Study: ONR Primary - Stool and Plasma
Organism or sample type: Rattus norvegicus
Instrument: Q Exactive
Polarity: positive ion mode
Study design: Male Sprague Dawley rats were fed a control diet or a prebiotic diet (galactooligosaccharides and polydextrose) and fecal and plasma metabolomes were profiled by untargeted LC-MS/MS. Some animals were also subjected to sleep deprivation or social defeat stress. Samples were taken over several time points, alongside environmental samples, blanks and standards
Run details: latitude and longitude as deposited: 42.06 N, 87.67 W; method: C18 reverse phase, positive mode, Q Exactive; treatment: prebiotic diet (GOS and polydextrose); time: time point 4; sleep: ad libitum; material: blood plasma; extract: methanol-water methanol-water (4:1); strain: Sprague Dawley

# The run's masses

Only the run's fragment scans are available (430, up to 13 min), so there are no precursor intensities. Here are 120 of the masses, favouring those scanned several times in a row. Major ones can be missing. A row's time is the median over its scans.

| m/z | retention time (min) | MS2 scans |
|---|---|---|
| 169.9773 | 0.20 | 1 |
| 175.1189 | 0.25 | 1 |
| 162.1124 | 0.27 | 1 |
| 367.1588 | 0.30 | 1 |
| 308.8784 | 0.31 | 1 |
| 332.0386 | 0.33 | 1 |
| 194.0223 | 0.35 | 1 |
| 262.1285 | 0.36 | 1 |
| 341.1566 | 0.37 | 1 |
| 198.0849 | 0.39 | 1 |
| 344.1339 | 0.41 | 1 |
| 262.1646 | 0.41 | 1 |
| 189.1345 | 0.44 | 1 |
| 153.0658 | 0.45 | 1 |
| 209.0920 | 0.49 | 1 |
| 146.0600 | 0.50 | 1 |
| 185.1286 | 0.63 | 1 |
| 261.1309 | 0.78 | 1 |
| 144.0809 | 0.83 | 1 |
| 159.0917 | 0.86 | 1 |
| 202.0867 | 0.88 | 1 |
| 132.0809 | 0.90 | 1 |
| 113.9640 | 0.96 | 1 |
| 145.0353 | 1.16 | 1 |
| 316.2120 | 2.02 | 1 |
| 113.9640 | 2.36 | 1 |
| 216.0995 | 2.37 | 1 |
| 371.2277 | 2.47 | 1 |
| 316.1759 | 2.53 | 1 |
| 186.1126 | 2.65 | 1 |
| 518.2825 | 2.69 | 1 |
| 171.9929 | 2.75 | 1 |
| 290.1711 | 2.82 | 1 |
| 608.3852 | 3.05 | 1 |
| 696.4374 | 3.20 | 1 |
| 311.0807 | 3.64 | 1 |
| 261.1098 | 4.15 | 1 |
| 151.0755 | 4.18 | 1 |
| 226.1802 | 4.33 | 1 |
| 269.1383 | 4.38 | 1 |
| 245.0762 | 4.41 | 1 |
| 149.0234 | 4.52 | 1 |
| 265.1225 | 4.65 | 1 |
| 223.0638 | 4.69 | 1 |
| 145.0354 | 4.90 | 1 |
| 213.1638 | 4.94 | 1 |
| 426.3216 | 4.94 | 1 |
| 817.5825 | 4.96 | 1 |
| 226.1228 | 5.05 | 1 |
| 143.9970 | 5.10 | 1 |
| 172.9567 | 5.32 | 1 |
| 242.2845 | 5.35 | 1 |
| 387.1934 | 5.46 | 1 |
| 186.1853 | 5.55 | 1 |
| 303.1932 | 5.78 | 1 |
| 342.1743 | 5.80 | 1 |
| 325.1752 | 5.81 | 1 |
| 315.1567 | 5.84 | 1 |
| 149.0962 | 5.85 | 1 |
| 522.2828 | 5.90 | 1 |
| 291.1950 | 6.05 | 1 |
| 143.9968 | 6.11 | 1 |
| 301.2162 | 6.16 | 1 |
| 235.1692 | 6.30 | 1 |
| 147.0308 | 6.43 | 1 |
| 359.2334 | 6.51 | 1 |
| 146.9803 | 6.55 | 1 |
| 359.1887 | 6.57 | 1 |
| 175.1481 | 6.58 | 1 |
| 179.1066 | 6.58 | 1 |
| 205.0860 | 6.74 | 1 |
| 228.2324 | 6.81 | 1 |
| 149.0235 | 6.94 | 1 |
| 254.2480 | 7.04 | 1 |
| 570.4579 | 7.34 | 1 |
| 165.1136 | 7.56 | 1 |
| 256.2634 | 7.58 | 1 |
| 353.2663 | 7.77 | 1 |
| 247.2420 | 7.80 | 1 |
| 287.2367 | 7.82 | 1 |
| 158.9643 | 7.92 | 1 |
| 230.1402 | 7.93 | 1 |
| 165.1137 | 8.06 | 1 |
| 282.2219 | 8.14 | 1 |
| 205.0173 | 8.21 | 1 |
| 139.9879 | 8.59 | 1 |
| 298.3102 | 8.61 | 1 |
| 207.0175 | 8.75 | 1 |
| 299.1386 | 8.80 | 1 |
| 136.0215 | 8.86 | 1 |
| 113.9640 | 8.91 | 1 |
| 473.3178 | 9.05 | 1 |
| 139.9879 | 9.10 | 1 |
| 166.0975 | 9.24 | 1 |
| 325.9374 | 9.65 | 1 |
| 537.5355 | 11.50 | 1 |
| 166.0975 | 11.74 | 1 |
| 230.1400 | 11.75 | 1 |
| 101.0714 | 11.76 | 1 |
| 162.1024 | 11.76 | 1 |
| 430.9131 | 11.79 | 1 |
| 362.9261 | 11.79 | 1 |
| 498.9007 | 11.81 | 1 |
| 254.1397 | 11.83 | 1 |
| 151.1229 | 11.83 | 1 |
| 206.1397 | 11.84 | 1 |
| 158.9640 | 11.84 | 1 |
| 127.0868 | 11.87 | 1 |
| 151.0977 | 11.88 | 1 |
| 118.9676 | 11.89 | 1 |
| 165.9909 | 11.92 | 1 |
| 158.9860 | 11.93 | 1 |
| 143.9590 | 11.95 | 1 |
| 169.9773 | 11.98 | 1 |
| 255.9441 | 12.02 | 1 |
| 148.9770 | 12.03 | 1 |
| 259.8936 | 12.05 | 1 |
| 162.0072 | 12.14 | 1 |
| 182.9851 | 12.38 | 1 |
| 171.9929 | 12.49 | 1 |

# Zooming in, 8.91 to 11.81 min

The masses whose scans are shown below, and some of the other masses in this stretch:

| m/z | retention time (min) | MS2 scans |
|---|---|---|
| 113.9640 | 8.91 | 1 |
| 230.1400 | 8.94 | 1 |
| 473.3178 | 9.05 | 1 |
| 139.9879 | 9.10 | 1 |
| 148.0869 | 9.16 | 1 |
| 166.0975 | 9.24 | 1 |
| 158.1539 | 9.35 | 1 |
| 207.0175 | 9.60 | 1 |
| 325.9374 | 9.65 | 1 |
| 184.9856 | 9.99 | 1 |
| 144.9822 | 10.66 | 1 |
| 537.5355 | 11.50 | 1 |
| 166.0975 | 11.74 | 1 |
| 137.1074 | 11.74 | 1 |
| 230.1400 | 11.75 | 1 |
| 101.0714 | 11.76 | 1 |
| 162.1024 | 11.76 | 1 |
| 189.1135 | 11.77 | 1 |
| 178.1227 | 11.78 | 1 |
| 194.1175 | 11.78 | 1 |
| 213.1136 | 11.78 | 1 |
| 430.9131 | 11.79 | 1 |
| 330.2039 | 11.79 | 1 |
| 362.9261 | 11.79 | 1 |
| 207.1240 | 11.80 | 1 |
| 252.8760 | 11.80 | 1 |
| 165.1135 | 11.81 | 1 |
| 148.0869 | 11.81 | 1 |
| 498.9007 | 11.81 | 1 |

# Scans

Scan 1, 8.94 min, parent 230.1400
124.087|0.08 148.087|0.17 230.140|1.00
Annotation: C12H16N5+; most likely C12H15N5 as [M+H]+. No structure assigned. A better scan would help confirm this.
Peak assignments: 124.087 C6H10N3+; 148.087 C8H10N3+ loss of C4H6N2; 230.140 C12H16N5+ (precursor)

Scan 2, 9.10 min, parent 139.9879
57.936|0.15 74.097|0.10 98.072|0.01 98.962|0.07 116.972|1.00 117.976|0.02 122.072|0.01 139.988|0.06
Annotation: Probably not a sample metabolite as such: nickel adduct ion, NiC4H6N2+.

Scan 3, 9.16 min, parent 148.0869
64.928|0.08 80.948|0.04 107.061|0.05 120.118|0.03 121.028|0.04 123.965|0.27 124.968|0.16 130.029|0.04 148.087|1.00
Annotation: Tentative composition C8H10N3+.

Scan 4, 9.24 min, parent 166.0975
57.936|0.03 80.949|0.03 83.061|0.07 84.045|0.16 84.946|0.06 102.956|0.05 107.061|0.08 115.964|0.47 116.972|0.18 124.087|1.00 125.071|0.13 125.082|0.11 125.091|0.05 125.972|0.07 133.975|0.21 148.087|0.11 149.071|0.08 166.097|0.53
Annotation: C8H12N3O+; most likely C8H11N3O as [M+H]+. No structure assigned. A better scan would help confirm this.
Peak assignments: 83.061 C4H7N2+ loss of C4H5NO; 84.045 C4H6NO+ loss of C4H6N2; 107.061 C6H7N2+ loss of C2H5NO; 124.087 C6H10N3+ loss of C2H2O; 125.071 C6H9N2O+ loss of C2H3N; 148.087 C8H10N3+ loss of H2O; 149.071 C8H9N2O+ loss of NH3; 166.097 C8H12N3O+ (precursor)

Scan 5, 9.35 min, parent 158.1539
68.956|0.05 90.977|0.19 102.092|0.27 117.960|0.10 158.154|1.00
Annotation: C9H20NO+; most likely C9H19NO as [M+H]+. No structure assigned.

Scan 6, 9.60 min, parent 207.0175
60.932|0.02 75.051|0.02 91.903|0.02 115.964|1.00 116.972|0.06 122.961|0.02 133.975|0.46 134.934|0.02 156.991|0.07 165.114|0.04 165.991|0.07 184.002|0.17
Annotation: Reads as inorganic or metal-containing ion. A better scan would help confirm this.

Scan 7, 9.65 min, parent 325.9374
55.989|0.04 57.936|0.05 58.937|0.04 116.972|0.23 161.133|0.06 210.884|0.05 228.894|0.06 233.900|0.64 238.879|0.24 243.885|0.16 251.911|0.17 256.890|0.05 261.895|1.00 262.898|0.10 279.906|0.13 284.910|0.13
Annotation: Reads as inorganic or metal-containing ion.

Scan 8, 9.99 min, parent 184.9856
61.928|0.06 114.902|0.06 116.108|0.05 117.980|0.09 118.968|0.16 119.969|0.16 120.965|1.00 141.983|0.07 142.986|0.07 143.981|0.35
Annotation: Reads as inorganic or metal-containing ion.

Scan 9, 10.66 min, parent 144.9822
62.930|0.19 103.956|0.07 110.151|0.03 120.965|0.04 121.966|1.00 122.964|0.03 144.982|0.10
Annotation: Reads as inorganic or metal-containing ion.

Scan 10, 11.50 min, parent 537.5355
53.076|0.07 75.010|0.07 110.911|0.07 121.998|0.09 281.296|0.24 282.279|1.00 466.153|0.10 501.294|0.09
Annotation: Tentative composition C34H69N2O2+.

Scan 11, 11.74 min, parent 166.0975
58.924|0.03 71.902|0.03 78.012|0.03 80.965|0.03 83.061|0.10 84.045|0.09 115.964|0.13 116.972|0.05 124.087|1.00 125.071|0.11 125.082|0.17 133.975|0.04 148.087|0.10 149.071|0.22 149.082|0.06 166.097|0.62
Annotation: C8H12N3O+; most likely C8H11N3O as [M+H]+. No structure assigned.
Peak assignments: 83.061 C4H7N2+ loss of C4H5NO; 84.045 C4H6NO+ loss of C4H6N2; 124.087 C6H10N3+ loss of C2H2O; 125.071 C6H9N2O+ loss of C2H3N; 148.087 C8H10N3+ loss of H2O; 149.071 C8H9N2O+ loss of NH3; 166.097 C8H12N3O+ (precursor)
Possible structures for C8H11N3O [M+H]+ (probability): N-(2,5-dimethylpyrimidin-4-yl)acetamide, CC(=O)Nc1nc(C)ncc1C (in silico): 9%; CC(=O)Nc1cnc(C)nc1C (in silico): 4%; CC(=O)Nc1nc(C)cnc1C (in silico): 4%; something else: 83%

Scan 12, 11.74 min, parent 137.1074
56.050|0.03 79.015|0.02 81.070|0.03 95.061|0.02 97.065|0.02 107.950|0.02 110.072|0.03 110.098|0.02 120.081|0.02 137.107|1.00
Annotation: C8H13N2+; most likely C8H12N2 as [M+H]+. No structure assigned.
Peak assignments: 56.050 C3H6N+ loss of C5H7N; 81.070 C6H9+ loss of C2H4N2; 95.061 C5H7N2+ loss of C3H6; 110.098 C7H12N+ loss of HCN; 120.081 C8H10N+ loss of NH3; 137.107 C8H13N2+ (precursor)
Possible structures for C8H12N2 [M+H]+ (probability): 1-azabicyclo[2.2.2]octane-4-carbonitrile, N#CC12CCN(CC1)CC2: 9%; 3-cyclopropyl-4-isocyanopyrrolidine, [C-]#[N+]C1CNCC1C1CC1: 6%; 4-(isocyanomethyl)-4-azaspiro[2.4]heptane, [C-]#[N+]CN1CCCC12CC2: 4%; something else: 81%

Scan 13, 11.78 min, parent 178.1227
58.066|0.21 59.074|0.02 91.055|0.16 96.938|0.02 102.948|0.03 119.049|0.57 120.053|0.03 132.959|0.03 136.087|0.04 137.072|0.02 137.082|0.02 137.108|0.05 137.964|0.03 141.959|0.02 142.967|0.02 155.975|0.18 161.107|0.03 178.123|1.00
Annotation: C11H16NO+; most likely C11H16NO as [M]+. No structure assigned.
Peak assignments: 58.066 C3H8N+; 91.055 C7H7+ loss of C4H9NO; 119.049 C8H7O+ loss of C3H9N; 178.123 C11H16NO+ (precursor)
Possible structures for C11H16NO [M]+ (probability): trimethyl(phenacyl)azanium, C[N+](C)(C)CC(=O)c1ccccc1: 15%; (2-formylphenyl)methyl-trimethylazanium, C[N+](C)(C)Cc1ccccc1C=O: 13%; (4-formylphenyl)methyl-trimethylazanium, C[N+](C)(C)Cc1ccc(C=O)cc1: 4%; something else: 68%

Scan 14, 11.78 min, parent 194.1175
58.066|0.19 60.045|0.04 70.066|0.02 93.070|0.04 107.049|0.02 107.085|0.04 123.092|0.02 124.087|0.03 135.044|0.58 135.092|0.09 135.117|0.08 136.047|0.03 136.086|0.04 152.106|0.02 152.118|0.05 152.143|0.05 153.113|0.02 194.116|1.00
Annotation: Mass differences fit C3H9N to 135.044. Fragments with one fitting formula: 135.117 C10H15+, 135.092 C8H11N2+, 107.085 C8H11+, 93.070 C7H9+.

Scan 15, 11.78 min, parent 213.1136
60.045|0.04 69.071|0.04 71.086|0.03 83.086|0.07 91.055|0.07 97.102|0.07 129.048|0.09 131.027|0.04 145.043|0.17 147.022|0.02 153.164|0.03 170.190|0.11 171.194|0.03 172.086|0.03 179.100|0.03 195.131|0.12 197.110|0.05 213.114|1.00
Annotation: Composition C12H13N4+; not identified further. This ion alone may not settle the call.

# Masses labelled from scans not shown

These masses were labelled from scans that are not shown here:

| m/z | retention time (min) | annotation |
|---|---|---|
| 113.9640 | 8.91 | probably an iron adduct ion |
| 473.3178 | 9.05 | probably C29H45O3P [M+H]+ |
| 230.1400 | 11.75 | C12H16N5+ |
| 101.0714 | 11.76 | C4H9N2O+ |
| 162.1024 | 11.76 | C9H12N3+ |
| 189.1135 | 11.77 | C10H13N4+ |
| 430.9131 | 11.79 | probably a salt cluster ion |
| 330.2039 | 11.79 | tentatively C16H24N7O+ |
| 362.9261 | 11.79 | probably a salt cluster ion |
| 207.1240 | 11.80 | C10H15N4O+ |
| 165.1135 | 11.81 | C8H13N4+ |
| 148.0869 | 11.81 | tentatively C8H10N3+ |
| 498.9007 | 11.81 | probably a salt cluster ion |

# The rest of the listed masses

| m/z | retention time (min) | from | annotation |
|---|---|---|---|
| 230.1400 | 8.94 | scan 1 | probably C12H15N5 [M+H]+ |
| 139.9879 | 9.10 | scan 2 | probably a nickel adduct ion |
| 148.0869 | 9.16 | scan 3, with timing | probably [M+H-H2O]+ of the molecule that gives 166.0975 (C8H11N3O) |
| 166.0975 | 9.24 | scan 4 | probably C8H11N3O [M+H]+ |
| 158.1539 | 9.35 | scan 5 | probably C9H19NO [M+H]+ |
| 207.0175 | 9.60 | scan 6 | probably an inorganic or metal-containing ion |
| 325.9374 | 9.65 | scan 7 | probably an inorganic or metal-containing ion |
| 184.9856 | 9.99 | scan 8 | probably an inorganic or metal-containing ion |
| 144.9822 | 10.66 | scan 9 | probably an inorganic or metal-containing ion |
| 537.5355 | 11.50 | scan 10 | tentatively C34H69N2O2+ |
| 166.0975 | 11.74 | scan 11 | probably C8H11N3O [M+H]+ |
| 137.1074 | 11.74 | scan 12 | probably C8H12N2 [M+H]+ |
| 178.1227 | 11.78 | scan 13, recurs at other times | probably C11H16NO [M]+ (perhaps background, or a peak's tail) |
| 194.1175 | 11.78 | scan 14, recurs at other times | unknown (perhaps background, or a peak's tail) |
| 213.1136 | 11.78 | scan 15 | probably C12H13N4+ |
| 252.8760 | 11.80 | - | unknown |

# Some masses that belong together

- At 9.24 min, 2 masses probably come from one molecule, C8H11N3O: 166.0975 [M+H]+ and 148.0869 [M+H-H2O]+.